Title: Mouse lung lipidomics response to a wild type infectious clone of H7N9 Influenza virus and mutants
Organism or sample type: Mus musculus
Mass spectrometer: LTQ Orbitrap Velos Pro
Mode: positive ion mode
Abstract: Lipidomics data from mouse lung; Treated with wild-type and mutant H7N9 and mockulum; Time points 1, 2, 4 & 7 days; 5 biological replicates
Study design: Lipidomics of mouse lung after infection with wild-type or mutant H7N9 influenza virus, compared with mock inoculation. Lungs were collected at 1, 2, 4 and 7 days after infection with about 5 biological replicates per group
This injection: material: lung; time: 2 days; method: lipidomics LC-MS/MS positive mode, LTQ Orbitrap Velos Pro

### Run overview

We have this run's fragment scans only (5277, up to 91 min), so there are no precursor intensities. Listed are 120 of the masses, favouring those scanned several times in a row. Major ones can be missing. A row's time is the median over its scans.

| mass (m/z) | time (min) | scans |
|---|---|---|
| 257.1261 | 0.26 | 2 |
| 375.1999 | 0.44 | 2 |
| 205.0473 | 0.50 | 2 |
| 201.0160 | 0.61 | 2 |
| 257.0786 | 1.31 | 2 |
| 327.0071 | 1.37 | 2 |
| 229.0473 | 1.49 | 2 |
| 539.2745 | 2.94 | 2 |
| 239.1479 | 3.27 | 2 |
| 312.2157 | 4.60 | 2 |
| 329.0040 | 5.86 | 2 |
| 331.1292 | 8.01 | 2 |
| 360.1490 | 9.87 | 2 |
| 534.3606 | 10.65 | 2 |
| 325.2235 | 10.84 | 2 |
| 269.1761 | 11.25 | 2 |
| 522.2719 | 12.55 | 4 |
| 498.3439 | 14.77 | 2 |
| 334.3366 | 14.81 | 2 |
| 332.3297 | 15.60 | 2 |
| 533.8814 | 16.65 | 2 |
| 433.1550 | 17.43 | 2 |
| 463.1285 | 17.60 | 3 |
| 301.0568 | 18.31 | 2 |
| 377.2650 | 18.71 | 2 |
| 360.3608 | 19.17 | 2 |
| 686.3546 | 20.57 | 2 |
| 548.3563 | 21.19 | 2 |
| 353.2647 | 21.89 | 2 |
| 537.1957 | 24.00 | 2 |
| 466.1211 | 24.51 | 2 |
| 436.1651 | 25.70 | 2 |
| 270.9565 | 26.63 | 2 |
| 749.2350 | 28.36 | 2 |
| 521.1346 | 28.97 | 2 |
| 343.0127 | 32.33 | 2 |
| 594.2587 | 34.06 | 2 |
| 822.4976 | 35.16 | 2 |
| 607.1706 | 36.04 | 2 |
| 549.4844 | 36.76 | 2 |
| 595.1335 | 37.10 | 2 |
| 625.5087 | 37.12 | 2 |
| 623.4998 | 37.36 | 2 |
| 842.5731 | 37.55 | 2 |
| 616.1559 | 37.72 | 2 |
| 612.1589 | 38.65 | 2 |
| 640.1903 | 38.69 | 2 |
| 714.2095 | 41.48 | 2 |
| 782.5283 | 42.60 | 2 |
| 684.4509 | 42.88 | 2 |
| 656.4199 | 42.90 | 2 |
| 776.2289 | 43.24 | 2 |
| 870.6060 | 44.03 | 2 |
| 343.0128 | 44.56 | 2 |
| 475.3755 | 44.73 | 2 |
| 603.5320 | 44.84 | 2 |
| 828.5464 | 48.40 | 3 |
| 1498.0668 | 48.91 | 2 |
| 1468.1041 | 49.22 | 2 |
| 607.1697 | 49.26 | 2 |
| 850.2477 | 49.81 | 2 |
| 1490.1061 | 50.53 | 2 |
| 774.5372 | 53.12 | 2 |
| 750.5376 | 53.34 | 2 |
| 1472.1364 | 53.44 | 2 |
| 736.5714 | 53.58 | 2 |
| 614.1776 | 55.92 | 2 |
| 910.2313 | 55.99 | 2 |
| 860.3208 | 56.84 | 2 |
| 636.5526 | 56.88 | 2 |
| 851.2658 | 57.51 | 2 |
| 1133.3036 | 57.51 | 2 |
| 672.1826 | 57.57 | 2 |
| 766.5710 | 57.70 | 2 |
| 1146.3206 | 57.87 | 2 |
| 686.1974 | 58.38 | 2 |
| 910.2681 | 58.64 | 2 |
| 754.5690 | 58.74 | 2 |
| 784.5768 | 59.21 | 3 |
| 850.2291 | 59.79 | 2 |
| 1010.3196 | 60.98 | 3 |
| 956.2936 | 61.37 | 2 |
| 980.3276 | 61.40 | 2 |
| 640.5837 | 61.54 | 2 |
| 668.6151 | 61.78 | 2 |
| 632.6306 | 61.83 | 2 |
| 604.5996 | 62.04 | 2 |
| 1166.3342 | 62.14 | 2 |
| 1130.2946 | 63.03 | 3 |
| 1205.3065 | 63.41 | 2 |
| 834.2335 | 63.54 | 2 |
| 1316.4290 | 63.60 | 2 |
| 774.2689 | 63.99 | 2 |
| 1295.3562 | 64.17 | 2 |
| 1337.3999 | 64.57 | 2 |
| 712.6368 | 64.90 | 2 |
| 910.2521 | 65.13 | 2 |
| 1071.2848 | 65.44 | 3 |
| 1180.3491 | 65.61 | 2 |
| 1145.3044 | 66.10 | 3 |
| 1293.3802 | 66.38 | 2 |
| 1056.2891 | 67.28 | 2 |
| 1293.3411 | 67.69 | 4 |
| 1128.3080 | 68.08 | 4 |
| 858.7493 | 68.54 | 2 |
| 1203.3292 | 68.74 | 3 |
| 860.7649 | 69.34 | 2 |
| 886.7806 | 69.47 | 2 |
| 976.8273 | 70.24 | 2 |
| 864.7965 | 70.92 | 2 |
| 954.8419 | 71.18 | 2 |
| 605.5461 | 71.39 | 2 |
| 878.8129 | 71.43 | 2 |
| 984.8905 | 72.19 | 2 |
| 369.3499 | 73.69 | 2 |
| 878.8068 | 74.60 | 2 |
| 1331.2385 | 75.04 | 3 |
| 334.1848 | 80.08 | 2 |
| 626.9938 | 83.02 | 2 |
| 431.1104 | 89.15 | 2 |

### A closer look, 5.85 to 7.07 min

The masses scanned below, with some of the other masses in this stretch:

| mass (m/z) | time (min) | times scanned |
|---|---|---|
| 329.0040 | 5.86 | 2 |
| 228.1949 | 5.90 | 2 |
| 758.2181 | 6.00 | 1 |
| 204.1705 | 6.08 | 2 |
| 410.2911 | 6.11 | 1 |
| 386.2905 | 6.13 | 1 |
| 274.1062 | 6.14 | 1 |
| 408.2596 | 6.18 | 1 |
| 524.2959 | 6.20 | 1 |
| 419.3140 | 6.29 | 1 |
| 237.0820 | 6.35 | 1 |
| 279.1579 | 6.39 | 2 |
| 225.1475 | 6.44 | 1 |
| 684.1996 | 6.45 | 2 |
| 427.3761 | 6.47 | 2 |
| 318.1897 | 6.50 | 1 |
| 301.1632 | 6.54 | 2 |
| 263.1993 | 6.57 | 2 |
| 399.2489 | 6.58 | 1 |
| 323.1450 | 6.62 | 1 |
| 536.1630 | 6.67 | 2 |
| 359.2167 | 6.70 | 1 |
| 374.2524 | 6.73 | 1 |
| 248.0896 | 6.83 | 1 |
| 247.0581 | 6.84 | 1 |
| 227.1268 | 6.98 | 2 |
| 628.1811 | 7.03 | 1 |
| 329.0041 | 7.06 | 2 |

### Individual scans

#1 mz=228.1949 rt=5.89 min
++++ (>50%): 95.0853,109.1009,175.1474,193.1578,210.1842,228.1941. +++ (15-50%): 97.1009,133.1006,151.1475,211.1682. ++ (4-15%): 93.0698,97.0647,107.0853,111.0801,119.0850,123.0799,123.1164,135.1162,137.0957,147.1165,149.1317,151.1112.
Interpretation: Ion formula C13H26NO2+; adduct and structure open. (p = 1.00). Class: Fatty Acyls.
Peaks: 228.1941 = precursor; 211.1682 = C13H23O2+ (NH3 lost); 210.1842 = C13H24NO+ (H2O lost); 193.1578 = C13H21O+ (H2O + NH3 lost); 175.1474 = C13H19+ (2 H2O + NH3 lost); 151.1475 = C11H19+ (C2H7NO2 lost); 151.1112 = C10H15O+; 149.1317 = C11H17+; 147.1165 = C11H15+; 135.1162 = C10H15+; 133.1006 = C10H13+; 123.1164 = C9H15+; 123.0799 = C8H11O+; 119.0850 = C9H11+; 111.0801 = C7H11O+; 109.1009 = C8H13+; 107.0853 = C8H11+; 97.1009 = C7H13+; 97.0647 = C6H9O+; 95.0853 = C7H11+; 93.0698 = C7H9+

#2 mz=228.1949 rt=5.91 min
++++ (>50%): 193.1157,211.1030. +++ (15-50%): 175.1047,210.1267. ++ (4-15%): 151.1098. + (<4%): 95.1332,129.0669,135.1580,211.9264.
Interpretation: Ion formula probably C13H26NO2+. A better scan would help confirm this. Some main peaks are unassigned, so the spectrum may be mixed.

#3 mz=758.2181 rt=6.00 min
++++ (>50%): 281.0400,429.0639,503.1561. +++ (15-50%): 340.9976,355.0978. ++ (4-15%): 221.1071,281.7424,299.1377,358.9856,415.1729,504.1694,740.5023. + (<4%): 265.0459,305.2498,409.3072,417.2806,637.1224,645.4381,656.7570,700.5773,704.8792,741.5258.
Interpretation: Reads as siloxane background ion. A better scan would help confirm this. (p = 0.93)

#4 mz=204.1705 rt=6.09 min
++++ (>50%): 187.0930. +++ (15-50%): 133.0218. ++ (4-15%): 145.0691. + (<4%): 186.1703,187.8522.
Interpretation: Ion formula C9H22N3O2+; adduct and structure open. A better scan would help confirm this. Some main peaks are unassigned, so the spectrum may be mixed.

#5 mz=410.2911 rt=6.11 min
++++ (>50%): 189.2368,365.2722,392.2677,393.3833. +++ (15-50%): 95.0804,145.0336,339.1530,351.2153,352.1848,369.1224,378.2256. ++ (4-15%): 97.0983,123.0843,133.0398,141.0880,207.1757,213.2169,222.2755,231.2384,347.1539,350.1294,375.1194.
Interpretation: Neutral losses: CH3NO to 365.2722.

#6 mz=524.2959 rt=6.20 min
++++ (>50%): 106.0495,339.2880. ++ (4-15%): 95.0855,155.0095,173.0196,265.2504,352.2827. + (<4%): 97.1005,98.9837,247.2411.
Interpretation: [M+H]+ of LPS 18:1, C24H46NO9P. (p = 0.96).
Peaks: 352.2827 = C21H38NO3+; 339.2880 = C21H39O3+; 265.2504 = C18H33O+; 173.0196 = C3H10O6P+; 155.0095 = C3H8O5P+; 106.0495 = C3H8NO3+; 95.0855 = C7H11+

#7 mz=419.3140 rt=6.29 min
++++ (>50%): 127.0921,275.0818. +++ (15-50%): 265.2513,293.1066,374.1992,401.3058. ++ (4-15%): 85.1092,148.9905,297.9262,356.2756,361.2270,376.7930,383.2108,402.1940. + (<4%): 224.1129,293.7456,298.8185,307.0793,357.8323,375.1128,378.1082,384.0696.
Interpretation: Ion formula probably C26H43O4+. Some main peaks are unassigned, so the spectrum may be mixed.

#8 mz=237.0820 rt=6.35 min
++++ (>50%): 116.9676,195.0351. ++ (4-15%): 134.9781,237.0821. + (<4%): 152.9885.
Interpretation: Reads as inorganic or metal-containing ion. (p = 0.93)

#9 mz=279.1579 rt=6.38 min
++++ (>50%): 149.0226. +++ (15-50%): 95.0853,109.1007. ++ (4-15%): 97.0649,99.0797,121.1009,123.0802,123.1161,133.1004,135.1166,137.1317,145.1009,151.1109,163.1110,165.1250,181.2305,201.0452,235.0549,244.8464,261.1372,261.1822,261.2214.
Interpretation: C16H23O4+; most likely C16H22O4 as [M+H]+. No structure assigned. (p = 0.98). Class: Benzene and substituted derivatives.
Peaks: 163.1110 = C11H15O+; 151.1109 = C10H15O+; 149.0226 = C8H5O3+; 145.1009 = C11H13+; 137.1317 = C10H17+; 135.1166 = C10H15+; 133.1004 = C10H13+; 123.1161 = C9H15+; 123.0802 = C8H11O+; 121.1009 = C9H13+; 109.1007 = C8H13+; 99.0797 = C6H11O+; 97.0649 = C6H9O+; 95.0853 = C7H11+
Candidates for C16H22O4 [M+H]+, with the chance of each: Diisobutyl phthalate, CC(C)COC(=O)c1ccccc1C(=O)OCC(C)C, p=6%; ditert-butyl benzene-1,4-dicarboxylate, CC(C)(C)OC(=O)c1ccc(C(=O)OC(C)(C)C)cc1, p=6%; Dibutyl phthalate, CCCCOC(=O)c1ccccc1C(=O)OCCCC, p=5%; none of these, p=83%

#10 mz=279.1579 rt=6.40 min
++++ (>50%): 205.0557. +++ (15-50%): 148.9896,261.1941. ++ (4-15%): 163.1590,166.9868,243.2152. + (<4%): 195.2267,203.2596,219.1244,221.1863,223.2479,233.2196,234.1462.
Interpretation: Ion formula C16H23O4+; adduct and structure open. A better scan would help confirm this. Some main peaks are unassigned, so the spectrum may be mixed.

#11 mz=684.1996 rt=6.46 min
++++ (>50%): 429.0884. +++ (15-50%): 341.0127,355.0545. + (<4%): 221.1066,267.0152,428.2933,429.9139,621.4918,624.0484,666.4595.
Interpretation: Reads as siloxane background ion. A better scan would help confirm this. (p = 0.93)

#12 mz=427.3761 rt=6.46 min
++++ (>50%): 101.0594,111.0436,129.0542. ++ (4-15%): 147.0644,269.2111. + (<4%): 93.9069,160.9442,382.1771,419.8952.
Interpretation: C26H51O4+; most likely C26H50O4 as [M+H]+. No structure assigned. (p = 0.99). Class: Fatty Acyls.
Peaks: 269.2111 = C16H29O3+; 147.0644 = C6H11O4+; 129.0542 = C6H9O3+; 111.0436 = C6H7O2+; 101.0594 = C5H9O2+
Candidates for C26H50O4 [M+H]+, with the chance of each: bis(8-methylnonyl) hexanedioate, CC(C)CCCCCCCOC(=O)CCCCC(=O)OCCCCCCCC(C)C, p=21%; didecyl hexanedioate, CCCCCCCCCCOC(=O)CCCCC(=O)OCCCCCCCCCC, p=8%; bis(5-methyl-2-propan-2-ylhexyl) hexanedioate, CC(C)CCC(COC(=O)CCCCC(=O)OCC(CCC(C)C)C(C)C)C(C)C, p=3%; none of these, p=68%

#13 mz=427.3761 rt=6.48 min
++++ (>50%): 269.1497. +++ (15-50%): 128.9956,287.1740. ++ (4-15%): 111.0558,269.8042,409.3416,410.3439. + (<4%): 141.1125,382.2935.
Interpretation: Ion formula C26H51O4+; adduct and structure open. A better scan would help confirm this. Some main peaks are unassigned, so the spectrum may be mixed.

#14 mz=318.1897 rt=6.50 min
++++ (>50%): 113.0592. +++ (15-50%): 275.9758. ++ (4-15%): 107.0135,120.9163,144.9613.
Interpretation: Formula candidates: C15H28NO6+, score 0.13.

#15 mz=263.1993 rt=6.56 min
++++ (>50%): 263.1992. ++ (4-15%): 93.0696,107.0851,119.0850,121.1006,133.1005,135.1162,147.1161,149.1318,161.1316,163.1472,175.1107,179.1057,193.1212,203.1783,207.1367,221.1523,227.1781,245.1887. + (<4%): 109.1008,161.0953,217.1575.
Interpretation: Ion formula C17H27O2+; adduct and structure open. (p = 1.00).
Peaks: 263.1992 = precursor; 245.1887 = C17H25O+ (H2O lost); 227.1781 = C17H23+ (2 H2O lost); 221.1523 = C14H21O2+ (C3H6 lost); 217.1575 = C15H21O+ (C2H6O lost); 207.1367 = C13H19O2+ (C4H8 lost); 203.1783 = C15H23+ (C2H4O2 lost); 193.1212 = C12H17O2+ (C5H10 lost); 179.1057 = C11H15O2+ (C6H12 lost); 175.1107 = C12H15O+ (C5H12O lost); 163.1472 = C12H19+; 161.1316 = C12H17+; 161.0953 = C11H13O+; 149.1318 = C11H17+; 147.1161 = C11H15+; 135.1162 = C10H15+; 133.1005 = C10H13+; 121.1006 = C9H13+; 119.0850 = C9H11+; 109.1008 = C8H13+; 107.0851 = C8H11+; 93.0696 = C7H9+

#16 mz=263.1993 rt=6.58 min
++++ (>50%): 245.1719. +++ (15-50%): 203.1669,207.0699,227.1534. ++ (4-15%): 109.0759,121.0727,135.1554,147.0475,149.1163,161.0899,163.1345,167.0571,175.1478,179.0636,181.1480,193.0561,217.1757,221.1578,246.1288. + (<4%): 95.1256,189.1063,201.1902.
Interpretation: Ion formula C17H27O2+; adduct and structure open. A better scan would help confirm this. Some main peaks are unassigned, so the spectrum may be mixed.

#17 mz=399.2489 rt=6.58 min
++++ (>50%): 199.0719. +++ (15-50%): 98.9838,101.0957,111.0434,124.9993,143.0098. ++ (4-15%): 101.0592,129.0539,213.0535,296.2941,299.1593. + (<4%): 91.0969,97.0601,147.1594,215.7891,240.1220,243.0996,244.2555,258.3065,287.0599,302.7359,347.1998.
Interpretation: Likely Tri(butoxyethyl)phosphate, CCCCOCCOP(=O)(OCCOCCCC)OCCOCCCC or a close isomer (C18H39O7P, [M+H]+). (p = 0.87). Class: Organic phosphoric acids and derivatives.
Peaks: 299.1593 = C12H28O6P+; 199.0719 = C6H16O5P+; 143.0098 = C2H8O5P+; 129.0539 = C6H9O3+; 124.9993 = C2H6O4P+; 111.0434 = C6H7O2+; 101.0957 = C6H13O+; 101.0592 = C5H9O2+; 98.9838 = H4O4P+
Candidates for C18H39O7P [M+H]+, with the chance of each: Tri(butoxyethyl)phosphate, CCCCOCCOP(=O)(OCCOCCCC)OCCOCCCC, p=44%; none of these, p=56%

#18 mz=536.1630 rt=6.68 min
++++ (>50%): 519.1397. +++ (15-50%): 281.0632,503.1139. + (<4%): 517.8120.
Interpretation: Reads as siloxane background ion. A better scan would help confirm this. (p = 0.93)

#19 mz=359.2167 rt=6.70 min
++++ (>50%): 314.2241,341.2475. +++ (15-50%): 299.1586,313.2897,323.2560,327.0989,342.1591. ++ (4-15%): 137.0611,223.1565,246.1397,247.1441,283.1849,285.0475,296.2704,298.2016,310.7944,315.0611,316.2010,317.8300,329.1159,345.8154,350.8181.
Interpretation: Ion formula probably C20H32NaO4+. Some main peaks are unassigned, so the spectrum may be mixed.

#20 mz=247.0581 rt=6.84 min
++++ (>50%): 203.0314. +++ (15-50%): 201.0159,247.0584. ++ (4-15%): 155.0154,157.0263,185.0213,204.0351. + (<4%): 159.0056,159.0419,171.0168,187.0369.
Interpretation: Neutral losses: C2H6O to 201.0159. Formula candidates: C7H12N4O4P+, score 0.37.

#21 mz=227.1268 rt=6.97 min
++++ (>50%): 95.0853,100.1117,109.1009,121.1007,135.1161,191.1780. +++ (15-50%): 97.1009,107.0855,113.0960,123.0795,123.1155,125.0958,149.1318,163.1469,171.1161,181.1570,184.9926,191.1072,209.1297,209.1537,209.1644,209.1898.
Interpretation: C12H19O4+; most likely C12H18O4 as [M+H]+. No structure assigned. (p = 0.76).
Peaks: 149.1318 = C11H17+ (CH2O4 lost); 135.1161 = C10H15+ (C2H4O4 lost); 125.0958 = C8H13O+; 123.1155 = C9H15+; 123.0795 = C8H11O+; 121.1007 = C9H13+; 113.0960 = C7H13O+; 109.1009 = C8H13+; 107.0855 = C8H11+; 97.1009 = C7H13+; 95.0853 = C7H11+

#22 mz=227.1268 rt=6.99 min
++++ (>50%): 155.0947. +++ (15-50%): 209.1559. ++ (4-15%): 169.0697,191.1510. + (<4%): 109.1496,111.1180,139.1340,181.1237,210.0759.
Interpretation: Ion formula probably C12H19O4+. A better scan would help confirm this. Some main peaks are unassigned, so the spectrum may be mixed.

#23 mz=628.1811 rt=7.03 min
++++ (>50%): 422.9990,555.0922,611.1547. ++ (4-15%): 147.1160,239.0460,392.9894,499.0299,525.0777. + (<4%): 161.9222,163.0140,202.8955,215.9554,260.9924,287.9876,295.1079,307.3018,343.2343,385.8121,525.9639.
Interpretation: Neutral losses: NH3 to 611.1547. Fragments with one fitting formula: 147.1160 C11H15+. Formula candidates: C31H36BrFN3O5+, score 0.25.

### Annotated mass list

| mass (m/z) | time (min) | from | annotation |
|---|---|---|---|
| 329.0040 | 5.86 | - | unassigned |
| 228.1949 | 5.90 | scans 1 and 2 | C13H26NO2+ |
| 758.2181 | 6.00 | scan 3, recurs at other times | probably a siloxane background ion (perhaps background, or a peak's tail) |
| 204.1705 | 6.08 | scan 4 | probably C9H22N3O2+ (the spectrum may be mixed) |
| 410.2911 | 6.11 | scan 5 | unassigned |
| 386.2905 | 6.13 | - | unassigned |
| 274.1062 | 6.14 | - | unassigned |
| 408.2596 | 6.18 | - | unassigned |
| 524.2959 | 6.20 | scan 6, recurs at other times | LPS 18:1, C24H46NO9P [M+H]+ (perhaps background, or a peak's tail) |
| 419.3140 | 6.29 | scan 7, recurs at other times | tentatively C26H43O4+ (the spectrum may be mixed) (perhaps background, or a peak's tail) |
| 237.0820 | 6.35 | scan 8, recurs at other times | probably an inorganic or metal-containing ion (perhaps background, or a peak's tail) |
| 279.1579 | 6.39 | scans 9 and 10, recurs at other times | probably C16H22O4 [M+H]+ (perhaps background, or a peak's tail) |
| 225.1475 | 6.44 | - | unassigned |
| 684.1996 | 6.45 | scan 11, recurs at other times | probably a siloxane background ion (perhaps background, or a peak's tail) |
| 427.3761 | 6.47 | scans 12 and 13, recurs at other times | probably C26H50O4 [M+H]+ (perhaps background, or a peak's tail) |
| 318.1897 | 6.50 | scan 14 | unassigned |
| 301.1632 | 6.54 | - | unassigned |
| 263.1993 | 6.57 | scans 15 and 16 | C17H27O2+ |
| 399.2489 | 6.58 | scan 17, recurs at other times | likely Tri(butoxyethyl)phosphate or an isomer, C18H39O7P [M+H]+, usually a lab contaminant (perhaps background, or a peak's tail) |
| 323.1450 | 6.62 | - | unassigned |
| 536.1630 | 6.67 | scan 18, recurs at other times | probably a siloxane background ion (perhaps background, or a peak's tail) |
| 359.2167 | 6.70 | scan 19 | tentatively C20H32NaO4+ (the spectrum may be mixed) |
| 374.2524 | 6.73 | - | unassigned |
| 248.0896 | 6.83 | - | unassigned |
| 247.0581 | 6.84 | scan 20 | unassigned |
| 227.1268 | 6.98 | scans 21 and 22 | probably C12H18O4 [M+H]+ |
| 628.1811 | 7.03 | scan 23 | unassigned |
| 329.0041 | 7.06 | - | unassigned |